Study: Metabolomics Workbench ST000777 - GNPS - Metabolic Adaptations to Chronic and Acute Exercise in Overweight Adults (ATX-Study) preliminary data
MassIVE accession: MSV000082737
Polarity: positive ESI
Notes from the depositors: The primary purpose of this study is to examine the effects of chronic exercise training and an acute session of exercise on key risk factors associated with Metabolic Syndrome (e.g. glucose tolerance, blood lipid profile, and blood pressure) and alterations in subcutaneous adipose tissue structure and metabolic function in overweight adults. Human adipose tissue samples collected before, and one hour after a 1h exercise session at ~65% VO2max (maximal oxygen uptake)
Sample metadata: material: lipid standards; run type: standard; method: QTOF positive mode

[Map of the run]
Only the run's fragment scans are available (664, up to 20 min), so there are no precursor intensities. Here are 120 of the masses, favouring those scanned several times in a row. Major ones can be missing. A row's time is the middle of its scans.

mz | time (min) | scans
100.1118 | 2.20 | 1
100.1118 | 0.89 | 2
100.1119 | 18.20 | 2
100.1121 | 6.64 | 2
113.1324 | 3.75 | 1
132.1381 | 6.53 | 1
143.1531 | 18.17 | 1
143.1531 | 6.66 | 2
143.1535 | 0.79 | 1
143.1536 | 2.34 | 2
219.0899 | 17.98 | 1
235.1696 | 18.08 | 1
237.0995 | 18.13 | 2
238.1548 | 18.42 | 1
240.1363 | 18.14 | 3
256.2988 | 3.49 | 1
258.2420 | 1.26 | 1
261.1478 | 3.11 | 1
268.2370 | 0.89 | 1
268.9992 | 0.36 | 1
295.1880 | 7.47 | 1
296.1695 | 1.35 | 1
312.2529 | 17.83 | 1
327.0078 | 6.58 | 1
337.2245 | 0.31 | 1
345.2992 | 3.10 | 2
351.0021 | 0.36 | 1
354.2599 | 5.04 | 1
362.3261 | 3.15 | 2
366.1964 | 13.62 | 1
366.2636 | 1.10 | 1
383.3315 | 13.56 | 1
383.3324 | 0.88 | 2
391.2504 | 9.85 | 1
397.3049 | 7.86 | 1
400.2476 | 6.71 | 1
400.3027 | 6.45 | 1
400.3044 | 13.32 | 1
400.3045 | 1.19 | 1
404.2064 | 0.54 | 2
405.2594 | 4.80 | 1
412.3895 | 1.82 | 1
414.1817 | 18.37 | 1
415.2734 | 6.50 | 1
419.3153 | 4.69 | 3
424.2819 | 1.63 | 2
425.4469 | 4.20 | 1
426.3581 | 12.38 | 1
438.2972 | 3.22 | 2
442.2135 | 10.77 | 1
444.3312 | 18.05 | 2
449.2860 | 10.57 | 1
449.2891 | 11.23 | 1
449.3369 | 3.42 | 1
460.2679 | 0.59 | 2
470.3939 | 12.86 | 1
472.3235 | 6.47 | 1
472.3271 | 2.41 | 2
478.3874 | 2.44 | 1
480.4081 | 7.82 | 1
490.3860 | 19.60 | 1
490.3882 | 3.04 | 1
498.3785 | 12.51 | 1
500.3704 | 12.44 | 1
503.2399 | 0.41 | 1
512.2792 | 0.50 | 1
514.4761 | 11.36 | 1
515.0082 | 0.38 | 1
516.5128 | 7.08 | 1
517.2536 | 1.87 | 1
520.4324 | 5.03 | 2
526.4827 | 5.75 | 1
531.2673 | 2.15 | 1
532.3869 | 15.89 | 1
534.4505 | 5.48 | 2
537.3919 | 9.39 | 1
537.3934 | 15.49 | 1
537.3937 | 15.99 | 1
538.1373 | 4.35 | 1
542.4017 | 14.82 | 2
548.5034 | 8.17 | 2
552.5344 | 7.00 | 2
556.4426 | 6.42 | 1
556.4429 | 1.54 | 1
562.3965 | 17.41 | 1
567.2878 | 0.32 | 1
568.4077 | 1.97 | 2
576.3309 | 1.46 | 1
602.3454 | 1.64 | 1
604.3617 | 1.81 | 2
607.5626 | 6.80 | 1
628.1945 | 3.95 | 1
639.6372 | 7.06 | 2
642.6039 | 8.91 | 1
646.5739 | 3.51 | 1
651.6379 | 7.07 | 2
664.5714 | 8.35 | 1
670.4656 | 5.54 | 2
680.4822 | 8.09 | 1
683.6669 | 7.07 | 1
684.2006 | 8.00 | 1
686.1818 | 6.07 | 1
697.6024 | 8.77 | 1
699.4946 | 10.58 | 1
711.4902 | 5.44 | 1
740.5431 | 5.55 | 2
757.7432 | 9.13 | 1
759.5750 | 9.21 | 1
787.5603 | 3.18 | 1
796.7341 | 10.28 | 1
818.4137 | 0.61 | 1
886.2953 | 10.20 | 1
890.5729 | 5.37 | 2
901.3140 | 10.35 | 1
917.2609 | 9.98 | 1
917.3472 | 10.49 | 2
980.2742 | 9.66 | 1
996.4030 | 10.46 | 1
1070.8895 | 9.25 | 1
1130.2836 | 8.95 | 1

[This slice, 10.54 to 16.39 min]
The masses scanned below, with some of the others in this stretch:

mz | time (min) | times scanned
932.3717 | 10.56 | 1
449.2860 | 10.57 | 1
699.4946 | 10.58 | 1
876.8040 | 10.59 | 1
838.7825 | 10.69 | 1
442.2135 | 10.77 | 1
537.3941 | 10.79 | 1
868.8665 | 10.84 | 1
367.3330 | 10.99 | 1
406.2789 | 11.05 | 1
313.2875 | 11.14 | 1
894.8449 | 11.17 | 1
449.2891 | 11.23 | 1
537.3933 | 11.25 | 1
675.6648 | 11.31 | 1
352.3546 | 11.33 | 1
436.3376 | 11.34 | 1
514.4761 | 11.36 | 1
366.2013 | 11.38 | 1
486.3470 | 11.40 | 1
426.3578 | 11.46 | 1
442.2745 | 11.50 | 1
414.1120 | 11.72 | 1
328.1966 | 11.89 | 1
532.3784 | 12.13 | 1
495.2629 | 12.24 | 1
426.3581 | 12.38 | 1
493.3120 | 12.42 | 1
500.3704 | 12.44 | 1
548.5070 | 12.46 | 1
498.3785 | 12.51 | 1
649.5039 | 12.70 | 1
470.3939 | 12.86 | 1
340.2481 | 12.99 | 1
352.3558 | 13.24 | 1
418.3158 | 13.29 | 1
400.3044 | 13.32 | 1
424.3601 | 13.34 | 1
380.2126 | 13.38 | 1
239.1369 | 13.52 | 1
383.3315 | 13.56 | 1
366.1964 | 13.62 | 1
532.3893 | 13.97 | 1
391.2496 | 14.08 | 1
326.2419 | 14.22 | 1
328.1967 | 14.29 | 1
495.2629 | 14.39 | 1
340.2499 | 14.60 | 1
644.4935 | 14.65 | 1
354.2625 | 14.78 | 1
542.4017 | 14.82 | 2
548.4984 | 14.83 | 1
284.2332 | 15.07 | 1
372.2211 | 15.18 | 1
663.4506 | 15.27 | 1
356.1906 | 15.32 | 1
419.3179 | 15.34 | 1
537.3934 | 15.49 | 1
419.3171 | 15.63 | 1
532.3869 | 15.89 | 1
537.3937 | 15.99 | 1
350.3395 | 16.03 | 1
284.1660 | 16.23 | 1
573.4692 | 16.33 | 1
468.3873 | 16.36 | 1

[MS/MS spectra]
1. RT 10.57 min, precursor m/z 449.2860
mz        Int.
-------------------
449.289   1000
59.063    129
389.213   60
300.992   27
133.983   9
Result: Ion formula probably C24H42NaO6+. This ion alone may not settle the call.

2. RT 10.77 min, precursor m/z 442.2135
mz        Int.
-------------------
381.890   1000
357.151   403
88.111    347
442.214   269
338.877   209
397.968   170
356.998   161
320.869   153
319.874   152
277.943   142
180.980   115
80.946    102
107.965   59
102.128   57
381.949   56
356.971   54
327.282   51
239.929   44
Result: Small ions: 102.128 C6H16N+, 88.111 C5H14N+.

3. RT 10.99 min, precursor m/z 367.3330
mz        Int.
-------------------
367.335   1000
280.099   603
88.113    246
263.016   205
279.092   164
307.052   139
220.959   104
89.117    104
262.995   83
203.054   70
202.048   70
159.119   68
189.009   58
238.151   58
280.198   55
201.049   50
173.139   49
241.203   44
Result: Small ions: 88.113 C5H14N+.

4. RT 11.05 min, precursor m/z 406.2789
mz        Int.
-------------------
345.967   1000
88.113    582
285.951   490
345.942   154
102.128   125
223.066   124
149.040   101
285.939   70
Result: Small ions: 102.128 C6H16N+, 88.113 C5H14N+.

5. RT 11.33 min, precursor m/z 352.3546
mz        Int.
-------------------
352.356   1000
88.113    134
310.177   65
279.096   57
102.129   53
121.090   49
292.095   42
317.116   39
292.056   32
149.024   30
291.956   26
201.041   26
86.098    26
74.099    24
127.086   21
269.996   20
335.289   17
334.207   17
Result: Small ions: 102.129 C6H16N+, 88.113 C5H14N+, 86.098 C5H12N+. Often a marker: 86.098 (leucine or isoleucine immonium); isomers are possible.

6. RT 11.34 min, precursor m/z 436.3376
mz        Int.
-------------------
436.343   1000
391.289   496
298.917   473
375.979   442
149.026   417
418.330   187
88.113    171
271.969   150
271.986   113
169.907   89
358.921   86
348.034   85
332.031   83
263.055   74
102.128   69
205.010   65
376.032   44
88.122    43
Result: Losses from the precursor: H2O to 418.330. Small ions: 102.128 C6H16N+, 88.113 C5H14N+.

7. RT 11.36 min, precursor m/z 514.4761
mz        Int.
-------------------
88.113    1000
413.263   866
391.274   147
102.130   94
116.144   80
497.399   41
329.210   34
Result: Small ions: 116.144 C7H18N+, 88.113 C5H14N+.

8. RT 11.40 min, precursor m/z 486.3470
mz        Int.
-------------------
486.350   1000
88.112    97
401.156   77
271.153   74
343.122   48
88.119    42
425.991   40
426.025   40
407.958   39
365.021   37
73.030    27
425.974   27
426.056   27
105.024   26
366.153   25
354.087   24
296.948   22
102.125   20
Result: Small ions: 88.112 C5H14N+, 73.030 C3H5O2+.

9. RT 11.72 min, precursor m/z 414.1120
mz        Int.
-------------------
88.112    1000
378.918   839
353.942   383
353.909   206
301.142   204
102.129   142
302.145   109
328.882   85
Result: Small ions: 102.129 C6H16N+, 88.112 C5H14N+.

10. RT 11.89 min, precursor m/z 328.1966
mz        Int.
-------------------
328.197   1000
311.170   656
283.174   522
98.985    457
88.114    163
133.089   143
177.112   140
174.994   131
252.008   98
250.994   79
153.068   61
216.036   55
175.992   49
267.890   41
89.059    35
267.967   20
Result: Losses from the precursor: NH3 to 311.170. Small ions: 89.059 C4H9O2+.

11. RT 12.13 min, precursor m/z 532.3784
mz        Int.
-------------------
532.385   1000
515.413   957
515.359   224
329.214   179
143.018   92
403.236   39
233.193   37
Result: Ion formula probably C28H54NO8+.

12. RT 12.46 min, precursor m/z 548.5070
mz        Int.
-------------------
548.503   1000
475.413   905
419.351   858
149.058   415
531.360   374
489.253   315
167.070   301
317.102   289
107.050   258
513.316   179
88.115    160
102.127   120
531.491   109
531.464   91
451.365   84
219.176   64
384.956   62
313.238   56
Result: Small ions: 107.050 C7H7O+, 102.127 C6H16N+.

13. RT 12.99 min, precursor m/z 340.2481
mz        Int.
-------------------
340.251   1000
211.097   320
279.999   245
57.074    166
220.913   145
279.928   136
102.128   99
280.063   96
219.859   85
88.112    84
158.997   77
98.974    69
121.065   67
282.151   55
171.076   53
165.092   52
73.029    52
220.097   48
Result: Ion formula probably C19H34NO4+.

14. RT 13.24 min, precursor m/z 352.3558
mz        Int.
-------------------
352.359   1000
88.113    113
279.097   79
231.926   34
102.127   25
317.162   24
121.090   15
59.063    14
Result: Small ions: 102.127 C6H16N+, 88.113 C5H14N+.

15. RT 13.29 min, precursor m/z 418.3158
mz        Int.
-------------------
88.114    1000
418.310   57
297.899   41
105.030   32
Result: Ion formula probably C22H44NO6+. This ion alone may not settle the call. Some main peaks are unassigned, so the spectrum may be mixed.

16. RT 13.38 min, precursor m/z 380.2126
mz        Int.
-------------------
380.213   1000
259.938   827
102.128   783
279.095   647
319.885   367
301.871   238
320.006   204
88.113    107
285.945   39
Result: Small ions: 102.128 C6H16N+, 88.113 C5H14N+.

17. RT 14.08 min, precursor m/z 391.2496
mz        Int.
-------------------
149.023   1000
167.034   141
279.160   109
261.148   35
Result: Formula candidates: C23H35O5+ 0.17.

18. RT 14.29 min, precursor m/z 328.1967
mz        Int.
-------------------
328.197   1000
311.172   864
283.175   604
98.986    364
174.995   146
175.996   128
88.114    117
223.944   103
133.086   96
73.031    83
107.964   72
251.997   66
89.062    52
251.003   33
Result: Losses from the precursor: NH3 to 311.172, CH3NO to 283.175.

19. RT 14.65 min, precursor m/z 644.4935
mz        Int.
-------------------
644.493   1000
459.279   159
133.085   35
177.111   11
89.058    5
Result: Ion formula probably C32H70NO11+.
Peaks: 644.493 C32H70NO11+ (precursor); 459.279 C20H43O11+; 177.111 C8H17O4+; 133.085 C6H13O3+
Possible structures for C32H66O11 [M+NH4]+ (probability): CCCCCCCCCCCCOCCOCCOCCOCCOCCOCCOCCOCCOCCOCCO: 0.27; CC(C)CC(C)CC(CC(C)C)OCCOCCOCCOCCOCCOCCOCCOCCOCCOCCO: 0.04; CCCCCCCCCCC(C)OCCOCCOCCOCCOCCOCCOCCOCCOCCOCCO (in silico): 0.03; other: 0.66

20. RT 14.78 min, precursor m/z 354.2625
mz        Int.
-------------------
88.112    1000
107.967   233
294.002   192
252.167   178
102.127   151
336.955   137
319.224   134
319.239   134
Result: Small ions: 102.127 C6H16N+, 88.112 C5H14N+. Formula candidates: C20H36NO4+ 0.15.

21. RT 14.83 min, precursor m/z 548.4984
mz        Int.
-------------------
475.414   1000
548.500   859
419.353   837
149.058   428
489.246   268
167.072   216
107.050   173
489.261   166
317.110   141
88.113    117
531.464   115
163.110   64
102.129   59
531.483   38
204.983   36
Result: [M+NH4]+ of C35H62O3; probably Irganox 1076, CCCCCCCCCCCCCCCCCCOC(=O)CCc1cc(C(C)(C)C)c(O)c(C(C)(C)C)c1 or a near isomer. Class: Fatty Acyls.
Peaks: 548.500 C35H66NO3+ (precursor); 475.414 C31H55O3+; 419.353 C27H47O3+; 167.072 C9H11O3+; 107.050 C7H7O+
Possible structures for C35H62O3 [M+NH4]+ (probability): Irganox 1076, CCCCCCCCCCCCCCCCCCOC(=O)CCc1cc(C(C)(C)C)c(O)c(C(C)(C)C)c1: 0.37; octadecyl 3-(2,3-ditert-butyl-4-hydroxyphenyl)propanoate, CCCCCCCCCCCCCCCCCCOC(=O)CCc1ccc(O)c(C(C)(C)C)c1C(C)(C)C: 0.03; other: 0.60

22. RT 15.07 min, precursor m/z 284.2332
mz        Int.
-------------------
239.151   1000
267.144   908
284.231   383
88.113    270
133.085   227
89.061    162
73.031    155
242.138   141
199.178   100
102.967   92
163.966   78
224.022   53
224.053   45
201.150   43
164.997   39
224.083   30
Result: Small ions: 89.061 C4H9O2+, 88.113 C5H14N+. Often a marker: 89.061 (polyethylene glycol unit); isomers are possible.

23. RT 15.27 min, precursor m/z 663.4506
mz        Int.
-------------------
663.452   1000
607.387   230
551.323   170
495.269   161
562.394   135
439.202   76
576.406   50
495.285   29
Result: Ion formula probably C42H64O4P+. The call may need more than this one scan.
Peaks: 663.452 C42H64O4P+ (precursor); 607.387 C38H56O4P+; 495.269 C30H40O4P+; 439.202 C26H32O4P+
Possible structures for C42H63O4P [M+H]+ (probability): Tris(2,4-di-tert-butylphenyl)phosphate, CC(C)(C)c1ccc(OP(=O)(Oc2ccc(C(C)(C)C)cc2C(C)(C)C)Oc2ccc(C(C)(C)C)cc2C(C)(C)C)c(C(C)(C)C)c1: 0.28; tris(3,5-ditert-butylphenyl) phosphate, CC(C)(C)c1cc(OP(=O)(Oc2cc(C(C)(C)C)cc(C(C)(C)C)c2)Oc2cc(C(C)(C)C)cc(C(C)(C)C)c2)cc(C(C)(C)C)c1: 0.04; tris(2,4-dibutylphenyl) phosphate, CCCCc1ccc(OP(=O)(Oc2ccc(CCCC)cc2CCCC)Oc2ccc(CCCC)cc2CCCC)c(CCCC)c1: 0.03; tris(2,6-ditert-butylphenyl) phosphate, CC(C)(C)c1cccc(C(C)(C)C)c1OP(=O)(Oc1c(C(C)(C)C)cccc1C(C)(C)C)Oc1c(C(C)(C)C)cccc1C(C)(C)C: 0.03; tris[3,5-di(butan-2-yl)phenyl] phosphate, CCC(C)c1cc(OP(=O)(Oc2cc(C(C)CC)cc(C(C)CC)c2)Oc2cc(C(C)CC)cc(C(C)CC)c2)cc(C(C)CC)c1: 0.03; other: 0.59

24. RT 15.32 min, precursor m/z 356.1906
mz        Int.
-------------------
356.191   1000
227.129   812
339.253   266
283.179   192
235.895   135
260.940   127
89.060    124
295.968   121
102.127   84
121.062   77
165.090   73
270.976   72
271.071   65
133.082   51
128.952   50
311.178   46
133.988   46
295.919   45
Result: Small ions: 102.127 C6H16N+, 89.060 C4H9O2+. Often a marker: 89.060 (polyethylene glycol unit); isomers are possible.

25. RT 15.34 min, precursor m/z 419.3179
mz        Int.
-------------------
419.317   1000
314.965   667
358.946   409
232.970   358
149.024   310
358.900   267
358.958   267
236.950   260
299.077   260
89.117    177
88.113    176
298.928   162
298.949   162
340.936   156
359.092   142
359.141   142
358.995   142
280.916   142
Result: Ion formula probably C26H43O4+. The call may need more than this one scan.

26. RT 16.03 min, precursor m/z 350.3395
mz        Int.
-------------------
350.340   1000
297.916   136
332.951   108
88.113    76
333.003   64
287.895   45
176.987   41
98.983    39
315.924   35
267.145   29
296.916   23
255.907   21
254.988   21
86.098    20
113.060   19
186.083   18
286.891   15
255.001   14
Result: Small ions: 88.113 C5H14N+, 86.098 C5H12N+.

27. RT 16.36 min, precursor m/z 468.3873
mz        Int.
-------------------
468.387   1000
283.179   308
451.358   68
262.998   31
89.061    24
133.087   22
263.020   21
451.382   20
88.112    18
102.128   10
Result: Ion formula probably C24H54NO7+. The call may need more than this one scan.

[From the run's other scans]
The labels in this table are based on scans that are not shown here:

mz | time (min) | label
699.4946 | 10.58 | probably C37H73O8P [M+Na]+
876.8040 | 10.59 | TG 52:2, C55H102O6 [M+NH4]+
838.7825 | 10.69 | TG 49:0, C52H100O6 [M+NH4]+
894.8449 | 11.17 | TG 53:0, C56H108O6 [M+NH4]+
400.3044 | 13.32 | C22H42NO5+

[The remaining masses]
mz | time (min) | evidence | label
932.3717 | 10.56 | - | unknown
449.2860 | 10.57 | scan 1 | tentatively C24H42NaO6+
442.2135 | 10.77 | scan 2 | unknown
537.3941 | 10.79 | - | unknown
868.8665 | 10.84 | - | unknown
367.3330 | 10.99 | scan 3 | unknown
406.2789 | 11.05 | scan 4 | unknown
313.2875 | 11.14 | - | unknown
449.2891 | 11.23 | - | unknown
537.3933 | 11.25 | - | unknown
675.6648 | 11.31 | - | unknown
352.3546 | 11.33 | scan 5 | unknown
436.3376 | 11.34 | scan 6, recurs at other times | unknown (perhaps background, or a peak's tail)
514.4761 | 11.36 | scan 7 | unknown
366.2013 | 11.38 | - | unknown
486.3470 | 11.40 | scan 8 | unknown
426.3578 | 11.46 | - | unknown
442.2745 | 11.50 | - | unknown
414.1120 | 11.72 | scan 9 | unknown
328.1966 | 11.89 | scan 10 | unknown
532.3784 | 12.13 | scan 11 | tentatively C28H54NO8+
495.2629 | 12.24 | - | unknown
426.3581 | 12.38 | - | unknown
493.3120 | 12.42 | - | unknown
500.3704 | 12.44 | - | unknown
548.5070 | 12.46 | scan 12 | unknown
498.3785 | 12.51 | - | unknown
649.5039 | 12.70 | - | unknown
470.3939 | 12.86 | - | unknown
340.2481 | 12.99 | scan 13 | tentatively C19H34NO4+
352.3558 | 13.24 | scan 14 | unknown
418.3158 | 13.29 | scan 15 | tentatively C22H44NO6+ (the spectrum may be mixed)
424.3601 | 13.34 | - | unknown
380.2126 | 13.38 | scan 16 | unknown
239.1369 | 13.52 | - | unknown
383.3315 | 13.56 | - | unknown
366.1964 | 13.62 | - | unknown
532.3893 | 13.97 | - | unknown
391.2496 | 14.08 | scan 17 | unknown
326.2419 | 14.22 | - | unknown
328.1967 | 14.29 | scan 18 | unknown
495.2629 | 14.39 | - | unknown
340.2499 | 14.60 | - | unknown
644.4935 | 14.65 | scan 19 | tentatively C32H70NO11+
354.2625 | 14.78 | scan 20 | unknown
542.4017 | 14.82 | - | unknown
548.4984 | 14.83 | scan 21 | likely Irganox 1076 or an isomer, C35H62O3 [M+NH4]+, usually a lab contaminant
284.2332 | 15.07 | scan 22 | unknown
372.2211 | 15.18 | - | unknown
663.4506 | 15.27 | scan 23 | tentatively C42H64O4P+
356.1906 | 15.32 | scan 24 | unknown
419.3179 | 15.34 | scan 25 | tentatively C26H43O4+
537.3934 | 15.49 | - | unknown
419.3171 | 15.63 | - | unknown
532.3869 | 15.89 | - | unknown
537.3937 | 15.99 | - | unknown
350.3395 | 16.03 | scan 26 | unknown
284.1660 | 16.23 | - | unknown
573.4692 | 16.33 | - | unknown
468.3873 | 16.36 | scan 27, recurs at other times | tentatively C24H54NO7+ (perhaps background, or a peak's tail)